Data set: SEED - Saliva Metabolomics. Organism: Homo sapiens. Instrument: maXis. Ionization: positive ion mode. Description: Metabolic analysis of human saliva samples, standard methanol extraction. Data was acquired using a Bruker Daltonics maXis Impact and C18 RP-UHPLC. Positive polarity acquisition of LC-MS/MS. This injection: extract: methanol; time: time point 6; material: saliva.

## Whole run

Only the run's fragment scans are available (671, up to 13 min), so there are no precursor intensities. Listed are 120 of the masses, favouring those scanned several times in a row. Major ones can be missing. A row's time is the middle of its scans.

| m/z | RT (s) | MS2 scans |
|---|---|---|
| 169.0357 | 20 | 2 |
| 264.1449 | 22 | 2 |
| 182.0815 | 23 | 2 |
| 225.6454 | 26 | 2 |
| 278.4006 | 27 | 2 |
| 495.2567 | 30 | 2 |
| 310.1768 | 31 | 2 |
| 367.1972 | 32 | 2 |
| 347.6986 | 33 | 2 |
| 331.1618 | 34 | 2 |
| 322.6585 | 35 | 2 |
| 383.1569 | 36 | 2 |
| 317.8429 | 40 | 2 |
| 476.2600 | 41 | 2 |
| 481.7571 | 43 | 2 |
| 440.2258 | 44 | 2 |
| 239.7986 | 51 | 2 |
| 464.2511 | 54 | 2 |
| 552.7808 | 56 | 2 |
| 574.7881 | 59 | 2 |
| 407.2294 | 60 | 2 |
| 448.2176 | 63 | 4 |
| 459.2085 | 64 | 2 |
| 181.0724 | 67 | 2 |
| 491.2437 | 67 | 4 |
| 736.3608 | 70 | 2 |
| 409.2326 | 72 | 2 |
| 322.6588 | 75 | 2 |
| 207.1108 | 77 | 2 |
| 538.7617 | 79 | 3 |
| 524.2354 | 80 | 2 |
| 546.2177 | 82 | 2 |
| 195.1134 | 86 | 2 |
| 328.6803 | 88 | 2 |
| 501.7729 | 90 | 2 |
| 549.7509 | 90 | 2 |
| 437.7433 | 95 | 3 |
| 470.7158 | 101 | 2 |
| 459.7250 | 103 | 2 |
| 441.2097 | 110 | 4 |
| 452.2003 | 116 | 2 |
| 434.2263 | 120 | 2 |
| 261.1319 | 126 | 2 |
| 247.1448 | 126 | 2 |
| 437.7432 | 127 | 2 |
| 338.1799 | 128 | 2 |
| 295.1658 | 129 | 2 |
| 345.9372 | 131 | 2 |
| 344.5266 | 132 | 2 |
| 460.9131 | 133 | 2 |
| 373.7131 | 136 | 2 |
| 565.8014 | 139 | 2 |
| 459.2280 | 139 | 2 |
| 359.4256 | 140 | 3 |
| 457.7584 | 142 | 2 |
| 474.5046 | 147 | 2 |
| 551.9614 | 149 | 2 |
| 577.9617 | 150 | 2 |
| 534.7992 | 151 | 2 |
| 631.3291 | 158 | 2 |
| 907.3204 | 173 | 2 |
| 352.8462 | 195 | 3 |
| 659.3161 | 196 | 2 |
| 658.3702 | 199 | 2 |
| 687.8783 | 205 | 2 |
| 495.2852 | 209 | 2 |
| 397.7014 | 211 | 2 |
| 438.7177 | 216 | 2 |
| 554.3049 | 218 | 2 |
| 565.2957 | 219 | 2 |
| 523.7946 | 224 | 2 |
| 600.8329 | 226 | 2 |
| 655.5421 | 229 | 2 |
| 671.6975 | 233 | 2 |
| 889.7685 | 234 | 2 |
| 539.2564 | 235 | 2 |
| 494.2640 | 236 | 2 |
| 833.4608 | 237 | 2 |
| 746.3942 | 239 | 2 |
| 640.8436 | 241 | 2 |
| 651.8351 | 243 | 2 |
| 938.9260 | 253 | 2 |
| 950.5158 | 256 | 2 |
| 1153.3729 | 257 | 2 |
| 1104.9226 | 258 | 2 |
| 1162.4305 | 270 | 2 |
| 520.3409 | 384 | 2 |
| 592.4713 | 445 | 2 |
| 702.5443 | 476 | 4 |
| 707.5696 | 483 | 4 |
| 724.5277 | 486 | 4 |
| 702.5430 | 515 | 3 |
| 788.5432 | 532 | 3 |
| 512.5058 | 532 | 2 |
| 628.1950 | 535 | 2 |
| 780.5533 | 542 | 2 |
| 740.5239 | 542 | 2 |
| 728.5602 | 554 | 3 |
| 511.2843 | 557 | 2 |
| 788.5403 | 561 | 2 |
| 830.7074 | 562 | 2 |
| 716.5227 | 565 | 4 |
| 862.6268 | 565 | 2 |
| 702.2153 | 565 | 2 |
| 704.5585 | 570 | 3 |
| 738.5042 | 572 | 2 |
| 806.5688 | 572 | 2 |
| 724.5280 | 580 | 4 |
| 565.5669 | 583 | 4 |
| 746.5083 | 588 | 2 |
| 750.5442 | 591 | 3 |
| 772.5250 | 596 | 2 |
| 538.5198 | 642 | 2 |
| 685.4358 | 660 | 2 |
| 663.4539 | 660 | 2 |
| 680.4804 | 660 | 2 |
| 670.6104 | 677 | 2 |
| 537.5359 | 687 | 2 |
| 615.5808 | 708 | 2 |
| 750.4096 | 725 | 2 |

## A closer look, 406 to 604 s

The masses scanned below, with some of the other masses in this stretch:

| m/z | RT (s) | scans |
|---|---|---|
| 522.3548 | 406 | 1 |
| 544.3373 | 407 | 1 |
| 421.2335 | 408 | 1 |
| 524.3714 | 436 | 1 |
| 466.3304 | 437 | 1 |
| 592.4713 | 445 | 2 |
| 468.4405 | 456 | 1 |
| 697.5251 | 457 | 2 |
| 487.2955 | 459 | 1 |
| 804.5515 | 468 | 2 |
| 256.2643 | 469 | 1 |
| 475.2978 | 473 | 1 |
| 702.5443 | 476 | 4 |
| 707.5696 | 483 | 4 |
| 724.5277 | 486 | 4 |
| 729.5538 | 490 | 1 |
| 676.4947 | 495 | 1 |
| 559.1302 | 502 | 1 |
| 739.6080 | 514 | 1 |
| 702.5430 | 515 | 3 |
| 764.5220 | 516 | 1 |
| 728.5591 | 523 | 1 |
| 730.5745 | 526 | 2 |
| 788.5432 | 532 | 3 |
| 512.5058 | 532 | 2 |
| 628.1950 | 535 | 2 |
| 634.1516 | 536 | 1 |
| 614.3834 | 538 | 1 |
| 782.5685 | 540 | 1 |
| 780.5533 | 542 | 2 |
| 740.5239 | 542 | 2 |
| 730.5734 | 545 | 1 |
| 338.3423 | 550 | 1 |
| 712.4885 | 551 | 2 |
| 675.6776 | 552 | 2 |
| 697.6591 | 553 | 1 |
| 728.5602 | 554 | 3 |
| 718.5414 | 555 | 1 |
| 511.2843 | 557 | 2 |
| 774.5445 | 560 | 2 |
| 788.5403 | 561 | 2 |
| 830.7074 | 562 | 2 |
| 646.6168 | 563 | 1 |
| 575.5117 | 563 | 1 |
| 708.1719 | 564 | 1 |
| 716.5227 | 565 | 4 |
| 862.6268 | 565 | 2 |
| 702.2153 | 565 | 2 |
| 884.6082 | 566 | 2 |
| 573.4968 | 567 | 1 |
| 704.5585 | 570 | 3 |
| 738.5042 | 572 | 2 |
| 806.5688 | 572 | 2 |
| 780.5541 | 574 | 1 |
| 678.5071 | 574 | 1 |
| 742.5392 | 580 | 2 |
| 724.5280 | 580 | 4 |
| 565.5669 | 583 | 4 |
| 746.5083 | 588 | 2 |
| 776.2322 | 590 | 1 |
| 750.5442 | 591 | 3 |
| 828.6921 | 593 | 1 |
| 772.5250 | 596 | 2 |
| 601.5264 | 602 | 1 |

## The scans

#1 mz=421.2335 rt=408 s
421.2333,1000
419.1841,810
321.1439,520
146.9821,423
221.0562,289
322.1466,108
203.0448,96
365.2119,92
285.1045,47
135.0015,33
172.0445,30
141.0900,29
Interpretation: C18H39NaO7P+; most likely C18H39O7P as [M+Na]+. No structure assigned.
Chance of each structure for C18H39O7P [M+Na]+: Tri(butoxyethyl)phosphate, CCCCOCCOP(=O)(OCCOCCCC)OCCOCCCC: 16%; not listed: 84%
Fragment ions: 421.2333 precursor; 321.1439 C12H27NaO6P+ (C6H12O lost); 221.0562 C6H15NaO5P+; 203.0448 C6H13NaO4P+; 146.9821 C2H5NaO4P+

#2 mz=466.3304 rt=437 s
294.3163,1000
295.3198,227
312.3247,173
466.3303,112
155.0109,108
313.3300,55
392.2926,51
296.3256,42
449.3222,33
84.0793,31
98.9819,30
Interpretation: C23H49NO6P+; most likely C23H48NO6P as [M+H]+. No structure assigned. Likely class: Glycerophospholipids. A better scan would help confirm this.
Fragment ions: 466.3303 precursor; 392.2926 C20H43NO4P+ (C3H6O2 lost); 294.3163 C20H40N+ (C3H9O6P lost); 155.0109 C3H8O5P+

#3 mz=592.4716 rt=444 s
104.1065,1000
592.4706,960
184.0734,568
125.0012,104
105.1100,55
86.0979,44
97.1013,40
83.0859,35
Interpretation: Lipid LPC O-24:1 (C32H66NO6P, [M+H]+); chains and positions are not fixed.
Fragment ions: 592.4706 precursor; 184.0734 C5H15NO4P+; 104.1065 C5H14NO+

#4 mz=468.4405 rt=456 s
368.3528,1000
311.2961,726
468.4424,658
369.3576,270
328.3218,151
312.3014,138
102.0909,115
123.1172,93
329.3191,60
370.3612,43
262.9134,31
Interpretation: Tentatively CCCCCCCCCCCCCCCCCC(=O)OCCN1C(C)(C)CC(O)CC1(C)C or a related isomer (C29H57NO3, [M+H]+).
Fragment ions: 468.4424 precursor; 368.3528 C23H46NO2+ (C6H12O lost); 328.3218 C20H42NO2+ (C9H16O lost); 311.2961 C20H39O2+ (C9H19NO lost); 123.1172 C9H15+; 102.0909 C5H12NO+

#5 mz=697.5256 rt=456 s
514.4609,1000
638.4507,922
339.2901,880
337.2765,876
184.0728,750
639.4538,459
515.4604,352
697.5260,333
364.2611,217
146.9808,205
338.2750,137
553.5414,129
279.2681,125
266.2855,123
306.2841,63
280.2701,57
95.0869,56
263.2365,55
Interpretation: Composition C37H75N2NaO6P+; not identified further.
Fragment ions: 697.5260 precursor; 638.4507 C34H66NNaO6P+ (C3H9N lost); 553.5414 C36H70N2Na+ (CH5O6P lost); 279.2681 C19H35O+; 266.2855 C18H36N+; 263.2365 C18H31O+

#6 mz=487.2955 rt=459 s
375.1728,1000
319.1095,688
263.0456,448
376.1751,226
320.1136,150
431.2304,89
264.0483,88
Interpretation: Ion formula probably C29H44O4P+. A better scan would help confirm this.
Chance of each structure for C29H43O4P [M+H]+: CC(C)(C)c1cc2c(c(C(C)(C)C)c1)OP(=O)(O)Oc1c(cc(C(C)(C)C)cc1C(C)(C)C)C2: 31%; not listed: 69%
Fragment ions: 375.1728 C21H28O4P+ (C8H16 lost); 319.1095 C17H20O4P+ (C12H24 lost)

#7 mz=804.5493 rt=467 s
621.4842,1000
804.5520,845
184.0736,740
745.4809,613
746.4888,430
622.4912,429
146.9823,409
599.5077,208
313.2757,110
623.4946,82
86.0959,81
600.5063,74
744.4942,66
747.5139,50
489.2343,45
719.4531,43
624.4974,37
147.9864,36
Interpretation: C44H80NNaO8P+; most likely C44H80NO8P as [M+Na]+. No structure assigned.
Fragment ions: 804.5520 precursor; 746.4888 C41H72NaO8P+•; 745.4809 C41H71NaO8P+ (C3H9N lost); 744.4942 C41H72NNaO7P+ (C3H8O lost); 622.4912 C35H70NNaO4P+ (C9H10O4 lost); 599.5077 C42H65NO+•; 313.2757 C19H37O3+; 146.9823 C2H5NaO4P+; 86.0959 C5H12N+

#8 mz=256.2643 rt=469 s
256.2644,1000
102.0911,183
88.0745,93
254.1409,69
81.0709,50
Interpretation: C16H34NO+; most likely C16H33NO as [M+H]+. No structure assigned.
Chance of each structure for C16H33NO [M+H]+: Palmitamide, CCCCCCCCCCCCCCCC(N)=O: 38%; not listed: 62%
Fragment ions: 256.2644 precursor; 102.0911 C5H12NO+ (C11H22 lost); 81.0709 C6H9+

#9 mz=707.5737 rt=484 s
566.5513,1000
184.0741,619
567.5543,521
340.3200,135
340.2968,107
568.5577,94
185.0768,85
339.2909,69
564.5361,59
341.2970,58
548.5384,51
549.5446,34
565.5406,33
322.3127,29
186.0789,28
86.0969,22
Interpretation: Composition C38H80N2O7P+; not identified further.
Fragment ions: 566.5513 C36H72NO3+ (C2H8NO4P lost); 564.5361 C36H70NO3+; 548.5384 C36H70NO2+; 340.3200 C21H42NO2+; 339.2909 C21H39O3+; 184.0741 C5H15NO4P+

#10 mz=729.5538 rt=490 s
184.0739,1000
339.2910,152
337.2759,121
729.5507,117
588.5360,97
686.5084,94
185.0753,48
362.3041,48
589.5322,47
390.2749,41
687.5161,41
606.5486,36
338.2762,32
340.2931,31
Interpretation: Ion formula probably C40H78N2O7P+.
Fragment ions: 729.5507 precursor; 588.5360 C38H70NO3+ (C2H8NO4P lost); 362.3041 C23H40NO2+; 339.2910 C21H39O3+; 184.0739 C5H15NO4P+

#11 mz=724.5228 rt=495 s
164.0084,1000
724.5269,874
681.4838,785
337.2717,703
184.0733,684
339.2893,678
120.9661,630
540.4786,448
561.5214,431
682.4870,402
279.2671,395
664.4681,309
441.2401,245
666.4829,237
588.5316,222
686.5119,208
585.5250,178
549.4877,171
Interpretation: Ion formula probably C39H76NNaO7P+. Likely class: Glycerophospholipids.
Fragment ions: 724.5269 precursor; 681.4838 C37H71NaO7P+ (C2H5N lost); 666.4829 C36H70NNaO6P+ (C3H6O lost); 664.4681 C36H68NNaO6P+ (C3H8O lost); 588.5316 C36H71NNaO3+ (C3H5O4P lost); 561.5214 C35H70NaO3+ (C4H6NO4P lost); 441.2401 C21H39NaO6P+; 339.2893 C21H39O3+; 337.2717 C19H38NaO3+; 279.2671 C17H36NaO+; 164.0084 C2H8NNaO4P+

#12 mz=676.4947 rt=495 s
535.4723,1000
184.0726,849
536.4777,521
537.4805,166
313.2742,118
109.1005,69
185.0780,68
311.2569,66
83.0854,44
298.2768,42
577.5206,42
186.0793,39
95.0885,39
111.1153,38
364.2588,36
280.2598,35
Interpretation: Composition C36H71NO8P+; not identified further. Likely class: Glycerophospholipids.
Fragment ions: 535.4723 C34H63O4+ (C2H8NO4P lost); 313.2742 C19H37O3+; 311.2569 C19H35O3+; 184.0726 C5H15NO4P+; 109.1005 C8H13+; 83.0854 C6H11+

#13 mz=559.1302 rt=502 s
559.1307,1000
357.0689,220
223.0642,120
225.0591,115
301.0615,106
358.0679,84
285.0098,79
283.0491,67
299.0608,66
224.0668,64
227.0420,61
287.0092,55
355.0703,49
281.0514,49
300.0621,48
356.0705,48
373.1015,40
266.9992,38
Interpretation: No confident match or formula.

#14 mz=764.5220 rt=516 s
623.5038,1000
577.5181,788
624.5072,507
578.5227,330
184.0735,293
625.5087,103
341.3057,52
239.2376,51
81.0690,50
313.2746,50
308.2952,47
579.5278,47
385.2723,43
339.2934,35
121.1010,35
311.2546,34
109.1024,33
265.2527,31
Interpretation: Ion formula probably C43H75NO8P+.
Fragment ions: 623.5038 C41H67O4+ (C2H8NO4P lost); 577.5181 C37H69O4+ (C6H6NO4P lost); 341.3057 C21H41O3+; 313.2746 C19H37O3+; 308.2952 C20H38NO+; 239.2376 C16H31O+; 184.0735 C5H15NO4P+; 81.0690 C6H9+

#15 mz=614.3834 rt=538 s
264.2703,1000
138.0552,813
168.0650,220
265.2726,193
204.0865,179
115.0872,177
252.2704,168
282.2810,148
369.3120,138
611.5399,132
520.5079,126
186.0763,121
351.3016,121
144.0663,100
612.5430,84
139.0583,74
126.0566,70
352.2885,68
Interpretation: Small ions: 144.0663 C6H10NO3+, 138.0552 C7H8NO2+, 115.0872 C5H11N2O+.

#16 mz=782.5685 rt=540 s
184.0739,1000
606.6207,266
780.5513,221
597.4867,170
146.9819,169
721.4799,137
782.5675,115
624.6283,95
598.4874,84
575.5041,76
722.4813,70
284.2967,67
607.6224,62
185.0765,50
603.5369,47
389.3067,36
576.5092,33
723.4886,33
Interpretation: Ion formula probably C44H81NO8P+. Likely class: Glycerophospholipids.
Fragment ions: 782.5675 precursor; 603.5369 C39H71O4+ (C5H10NO4P lost); 575.5041 C37H67O4+; 184.0739 C5H15NO4P+

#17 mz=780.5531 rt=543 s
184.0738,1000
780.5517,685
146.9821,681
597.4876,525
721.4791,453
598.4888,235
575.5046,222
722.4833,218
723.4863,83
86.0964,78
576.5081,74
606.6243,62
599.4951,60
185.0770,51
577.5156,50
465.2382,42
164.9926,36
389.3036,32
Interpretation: Ion formula probably C42H80NNaO8P+.
Fragment ions: 780.5517 precursor; 721.4791 C39H71NaO8P+ (C3H9N lost); 577.5156 C35H70NaO4+; 465.2382 C23H39NaO6P+; 146.9821 C2H5NaO4P+; 86.0964 C5H12N+

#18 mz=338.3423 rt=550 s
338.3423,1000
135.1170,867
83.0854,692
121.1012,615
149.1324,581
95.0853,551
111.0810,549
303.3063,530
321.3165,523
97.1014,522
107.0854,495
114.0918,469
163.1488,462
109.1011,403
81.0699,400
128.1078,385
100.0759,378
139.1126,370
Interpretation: [M+H]+ of FA 22:1 amide, C22H43NO; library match, given at the level the spectrum supports. Double-bond position and branching are not determined.
Fragment ions: 338.3423 precursor; 321.3165 C22H41O+ (NH3 lost); 303.3063 C22H39+ (H2O + NH3 lost); 163.1488 C12H19+; 149.1324 C11H17+; 139.1126 C9H15O+ (C13H29N lost); 135.1170 C10H15+; 128.1078 C7H14NO+; 121.1012 C9H13+; 114.0918 C6H12NO+; 111.0810 C7H11O+; 109.1011 C8H13+; 107.0854 C8H11+; 100.0759 C5H10NO+; 97.1014 C7H13+; 95.0853 C7H11+; 83.0854 C6H11+; 81.0699 C6H9+

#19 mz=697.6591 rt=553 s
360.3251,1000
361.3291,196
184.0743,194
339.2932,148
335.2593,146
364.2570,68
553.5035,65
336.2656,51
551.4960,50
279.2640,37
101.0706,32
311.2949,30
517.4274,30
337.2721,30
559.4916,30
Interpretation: Comes out with scan 18, and the two masses fit one molecule, C22H43NO, as [M+H]+ there and [2M+Na]+ here. So this ion is probably C44H86N2NaO2+.

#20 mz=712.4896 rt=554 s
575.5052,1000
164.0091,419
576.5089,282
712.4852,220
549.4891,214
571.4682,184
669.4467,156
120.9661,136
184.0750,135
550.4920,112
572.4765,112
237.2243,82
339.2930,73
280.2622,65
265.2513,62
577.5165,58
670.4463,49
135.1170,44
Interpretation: Composition C37H72NNaO8P+; not identified further. Likely class: Glycerophospholipids.
Fragment ions: 712.4852 precursor; 669.4467 C35H67NaO8P+ (C2H5N lost); 577.5165 C35H70NaO4+ (C2H2NO4P lost); 572.4765 C31H68NNaO4P+ (C6H4O4 lost); 571.4682 C35H64NaO4+ (C2H8NO4P lost); 549.4891 C35H65O4+ (C2H7NNaO4P lost); 280.2622 C16H35NNaO+; 265.2513 C16H34NaO+; 184.0750 C12H10NO+; 164.0091 C2H8NNaO4P+; 135.1170 C10H15+

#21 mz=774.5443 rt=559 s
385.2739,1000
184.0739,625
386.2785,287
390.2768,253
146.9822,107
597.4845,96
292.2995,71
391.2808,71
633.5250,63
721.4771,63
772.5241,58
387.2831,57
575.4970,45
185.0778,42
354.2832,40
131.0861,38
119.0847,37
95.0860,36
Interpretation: Composition C45H77NO7P+; not identified further.
Fragment ions: 633.5250 C43H69O3+ (C2H8NO4P lost); 597.4845 C32H70O7P+ (C13H7N lost); 390.2768 C20H41NO4P+; 385.2739 C25H37O3+; 292.2995 C20H38N+; 184.0739 C5H15NO4P+

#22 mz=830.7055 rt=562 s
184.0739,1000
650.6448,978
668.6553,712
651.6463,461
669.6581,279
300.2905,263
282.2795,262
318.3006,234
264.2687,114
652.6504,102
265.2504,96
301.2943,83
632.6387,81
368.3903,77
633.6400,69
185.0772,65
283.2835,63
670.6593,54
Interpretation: Neutral losses: C6H10O5 to 668.6553, C6H12O6 to 650.6448. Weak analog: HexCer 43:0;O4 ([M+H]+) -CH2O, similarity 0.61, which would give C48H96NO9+.

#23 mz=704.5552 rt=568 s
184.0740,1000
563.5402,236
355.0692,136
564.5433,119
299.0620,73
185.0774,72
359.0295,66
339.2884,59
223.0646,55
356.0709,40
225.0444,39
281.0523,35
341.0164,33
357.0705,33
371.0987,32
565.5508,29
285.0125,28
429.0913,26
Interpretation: Ion formula probably C39H79NO7P+.
Fragment ions: 563.5402 C37H71O3+ (C2H8NO4P lost); 339.2884 C21H39O3+; 184.0740 C5H15NO4P+

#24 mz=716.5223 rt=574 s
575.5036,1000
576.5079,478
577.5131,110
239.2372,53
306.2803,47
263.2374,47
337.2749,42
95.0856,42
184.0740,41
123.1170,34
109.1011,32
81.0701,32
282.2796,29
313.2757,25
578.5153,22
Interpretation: Lipid: PE 34:2 (C39H74NO8P, [M+H]+). Only the total of carbons and double bonds is known.
Fragment ions: 575.5036 C37H67O4+ (C2H8NO4P lost); 337.2749 C21H37O3+; 306.2803 C20H36NO+; 263.2374 C18H31O+; 239.2372 C16H31O+; 95.0856 C7H11+

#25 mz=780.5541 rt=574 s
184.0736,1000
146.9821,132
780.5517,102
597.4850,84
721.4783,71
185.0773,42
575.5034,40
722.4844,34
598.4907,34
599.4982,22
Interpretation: Ion formula probably C42H80NNaO8P+. Likely class: Glycerophospholipids.
Fragment ions: 780.5517 precursor; 721.4783 C39H71NaO8P+ (C3H9N lost); 146.9821 C2H5NaO4P+

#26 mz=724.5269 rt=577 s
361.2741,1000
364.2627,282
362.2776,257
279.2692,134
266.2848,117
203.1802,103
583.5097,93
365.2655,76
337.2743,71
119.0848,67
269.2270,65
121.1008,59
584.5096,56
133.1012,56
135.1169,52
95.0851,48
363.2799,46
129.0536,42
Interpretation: Tentatively the lipid PE O-36:5 (C41H74NO7P, [M+H]+).
Fragment ions: 583.5097 C39H67O3+ (C2H8NO4P lost); 361.2741 C23H37O3+; 337.2743 C21H37O3+; 279.2692 C19H35O+; 269.2270 C20H29+; 266.2848 C18H36N+; 203.1802 C15H23+; 135.1169 C10H15+; 133.1012 C10H13+; 121.1008 C9H13+; 119.0848 C9H11+; 95.0851 C7H11+

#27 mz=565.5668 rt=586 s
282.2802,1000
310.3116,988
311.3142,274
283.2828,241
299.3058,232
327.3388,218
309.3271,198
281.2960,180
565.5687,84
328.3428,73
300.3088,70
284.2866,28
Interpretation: Likely N-[2-(hexadecanoylamino)ethyl]octadecanamide, CCCCCCCCCCCCCCCCCC(=O)NCCNC(=O)CCCCCCCCCCCCCCC or a close isomer (C36H72N2O2, [M+H]+).
Fragment ions: 565.5687 precursor; 327.3388 C20H43N2O+; 310.3116 C20H40NO+; 309.3271 C20H41N2+; 299.3058 C18H39N2O+; 282.2802 C18H36NO+; 281.2960 C18H37N2+

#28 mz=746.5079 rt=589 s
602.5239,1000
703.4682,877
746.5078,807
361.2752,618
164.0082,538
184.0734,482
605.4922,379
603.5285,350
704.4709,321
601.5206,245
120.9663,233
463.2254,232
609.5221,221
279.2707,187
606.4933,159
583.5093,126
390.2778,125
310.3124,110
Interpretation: Ion formula probably C41H74NNaO7P+.
Fragment ions: 746.5078 precursor; 703.4682 C39H69NaO7P+ (C2H5N lost); 609.5221 C39H70NaO3+ (C2H4NO4P lost); 601.5206 C39H69O4+ (C2H5NNaO3P lost); 361.2752 C23H37O3+; 164.0082 C2H8NNaO4P+

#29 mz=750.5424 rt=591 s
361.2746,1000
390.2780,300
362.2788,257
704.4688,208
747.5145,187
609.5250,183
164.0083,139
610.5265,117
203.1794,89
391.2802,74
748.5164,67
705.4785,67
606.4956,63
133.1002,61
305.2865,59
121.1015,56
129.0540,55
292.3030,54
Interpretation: C43H77NO7P+; most likely C43H76NO7P as [M+H]+. No structure assigned. A better scan would help confirm this.
Fragment ions: 609.5250 C41H69O3+ (C2H8NO4P lost); 361.2746 C23H37O3+; 203.1794 C15H23+; 129.0540 C6H9O3+; 121.1015 C9H13+

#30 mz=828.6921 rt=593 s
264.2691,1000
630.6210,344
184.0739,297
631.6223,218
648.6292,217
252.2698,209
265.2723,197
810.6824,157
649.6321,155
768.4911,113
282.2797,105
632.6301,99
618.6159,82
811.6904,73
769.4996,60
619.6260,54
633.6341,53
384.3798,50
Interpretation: C48H94NO9+; most likely C48H93NO9 as [M+H]+. No structure assigned.
Chance of each structure for C48H93NO9 [M+H]+: CCCCCCCCCCCCCC=CC(O)C(COC1OC(CO)C(O)C(O)C1O)NC(=O)OCCCCCCCCCCCCCCCCCCCCCCC: 7%; not listed: 93%
Fragment ions: 810.6824 C48H92NO8+ (H2O lost); 649.6321 C46H81O+; 648.6292 C42H82NO3+ (C6H12O6 lost); 633.6341 C46H81+; 630.6210 C42H80NO2+ (C6H14O7 lost); 282.2797 C18H36NO+; 264.2691 C18H34N+; 252.2698 C17H34N+

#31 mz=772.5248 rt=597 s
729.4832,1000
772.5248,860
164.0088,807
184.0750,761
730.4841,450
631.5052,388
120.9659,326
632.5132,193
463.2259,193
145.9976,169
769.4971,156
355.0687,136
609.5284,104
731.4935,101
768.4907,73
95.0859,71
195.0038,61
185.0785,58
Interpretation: Ion formula probably C43H76NNaO7P+. Likely class: Glycerophospholipids. A better scan would help confirm this.
Fragment ions: 772.5248 precursor; 729.4832 C41H71NaO7P+ (C2H5N lost); 632.5132 C37H72NNaO3P+ (C6H4O4 lost); 463.2259 C25H36O6P+; 195.0038 C3H9NaO6P+; 184.0750 C12H10NO+; 164.0088 C2H8NNaO4P+; 145.9976 C2H6NNaO3P+; 95.0859 C7H11+

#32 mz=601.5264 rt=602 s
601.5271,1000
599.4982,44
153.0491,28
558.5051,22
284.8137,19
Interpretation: Likely inorganic or metal-containing ion. A better scan would help confirm this.

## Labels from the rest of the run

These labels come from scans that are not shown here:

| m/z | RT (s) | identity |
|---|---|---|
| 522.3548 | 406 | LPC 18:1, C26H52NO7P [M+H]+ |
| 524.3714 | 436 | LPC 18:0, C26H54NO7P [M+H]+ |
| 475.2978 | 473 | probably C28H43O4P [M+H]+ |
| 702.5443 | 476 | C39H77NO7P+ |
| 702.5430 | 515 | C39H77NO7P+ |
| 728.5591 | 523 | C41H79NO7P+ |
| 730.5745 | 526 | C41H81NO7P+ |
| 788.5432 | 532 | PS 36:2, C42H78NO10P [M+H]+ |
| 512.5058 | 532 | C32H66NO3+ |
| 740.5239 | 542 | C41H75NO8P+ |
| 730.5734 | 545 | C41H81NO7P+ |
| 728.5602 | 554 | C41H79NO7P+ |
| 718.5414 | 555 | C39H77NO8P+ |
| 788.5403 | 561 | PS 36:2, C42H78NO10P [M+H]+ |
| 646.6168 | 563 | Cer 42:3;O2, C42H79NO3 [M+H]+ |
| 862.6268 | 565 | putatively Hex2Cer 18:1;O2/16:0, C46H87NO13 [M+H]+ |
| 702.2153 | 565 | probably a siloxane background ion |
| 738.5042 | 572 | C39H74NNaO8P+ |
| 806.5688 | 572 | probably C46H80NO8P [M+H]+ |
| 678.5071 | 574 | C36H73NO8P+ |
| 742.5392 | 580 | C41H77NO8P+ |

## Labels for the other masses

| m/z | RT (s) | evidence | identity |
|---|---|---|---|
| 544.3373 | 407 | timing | probably [M+Na]+ of the molecule that gives 522.3548 (LPC 18:1) |
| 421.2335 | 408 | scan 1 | probably C18H39O7P [M+Na]+ |
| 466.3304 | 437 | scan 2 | probably C23H48NO6P [M+H]+ |
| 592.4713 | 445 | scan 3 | LPC O-24:1, C32H66NO6P [M+H]+ |
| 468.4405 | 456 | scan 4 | tentatively CCCCCCCCCCCCCCCCCC(=O)OCCN1C(C)(C)CC(O)CC1(C)C or an isomer, C29H57NO3 [M+H]+, usually a lab contaminant |
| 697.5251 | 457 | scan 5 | C37H75N2NaO6P+ |
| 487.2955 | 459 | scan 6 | tentatively C29H44O4P+ |
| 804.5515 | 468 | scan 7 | probably C44H80NO8P [M+Na]+ |
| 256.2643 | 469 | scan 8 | probably C16H33NO [M+H]+ |
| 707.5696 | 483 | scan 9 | C38H80N2O7P+ |
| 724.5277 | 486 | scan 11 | tentatively C39H76NNaO7P+ |
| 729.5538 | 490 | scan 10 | tentatively C40H78N2O7P+ |
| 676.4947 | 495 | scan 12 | C36H71NO8P+ |
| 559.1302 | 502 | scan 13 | unlabelled |
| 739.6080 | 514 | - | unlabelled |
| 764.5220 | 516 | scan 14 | tentatively C43H75NO8P+ |
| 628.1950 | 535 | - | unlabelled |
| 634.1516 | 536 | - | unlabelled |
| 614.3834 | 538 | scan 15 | unlabelled |
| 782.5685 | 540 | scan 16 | tentatively C44H81NO8P+ |
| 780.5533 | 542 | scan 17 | tentatively C42H80NNaO8P+ |
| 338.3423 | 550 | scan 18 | putatively FA 22:1 amide, C22H43NO [M+H]+, usually a lab contaminant |
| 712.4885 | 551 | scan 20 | C37H72NNaO8P+ |
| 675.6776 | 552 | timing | probably [2M+H]+ of the molecule that gives 338.3423 (putatively FA 22:1 amide), usually a lab contaminant |
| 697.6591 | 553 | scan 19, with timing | probably [2M+Na]+ of the molecule that gives 338.3423 (putatively FA 22:1 amide), usually a lab contaminant |
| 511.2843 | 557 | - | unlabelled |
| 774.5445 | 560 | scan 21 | C45H77NO7P+ |
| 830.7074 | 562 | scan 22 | unlabelled |
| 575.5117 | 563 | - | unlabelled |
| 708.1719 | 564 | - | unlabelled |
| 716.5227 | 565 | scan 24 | PE 34:2, C39H74NO8P [M+H]+ |
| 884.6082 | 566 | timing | probably [M+Na]+ of the molecule that gives 862.6268 (putatively Hex2Cer 18:1;O2/16:0) |
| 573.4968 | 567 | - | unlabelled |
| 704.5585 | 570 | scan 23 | tentatively C39H79NO7P+ |
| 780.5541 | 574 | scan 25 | tentatively C42H80NNaO8P+ |
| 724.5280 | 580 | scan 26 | tentatively PE O-36:5, C41H74NO7P [M+H]+ |
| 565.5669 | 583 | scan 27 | likely N-[2-(hexadecanoylamino)ethyl]octadecanamide or an isomer, C36H72N2O2 [M+H]+, usually a lab contaminant |
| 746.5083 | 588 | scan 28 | tentatively C41H74NNaO7P+ |
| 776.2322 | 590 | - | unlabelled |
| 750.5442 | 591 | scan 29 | probably C43H76NO7P [M+H]+ |
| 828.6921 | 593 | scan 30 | probably C48H93NO9 [M+H]+ |
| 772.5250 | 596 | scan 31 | tentatively C43H76NNaO7P+ |
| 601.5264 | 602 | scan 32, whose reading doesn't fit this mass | unlabelled |

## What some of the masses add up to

- At 406 s, 2 masses probably come from one molecule, LPC 18:1 (C26H52NO7P): 522.3548 [M+H]+ and 544.3373 [M+Na]+.
- At 550 s, 3 masses probably come from one molecule, putatively FA 22:1 amide (C22H43NO), usually a lab contaminant: 338.3423 [M+H]+, 675.6776 [2M+H]+ and 697.6591 [2M+Na]+.
- At 565 s, 2 masses probably come from one molecule, putatively Hex2Cer 18:1;O2/16:0 (C46H87NO13): 862.6268 [M+H]+ and 884.6082 [M+Na]+.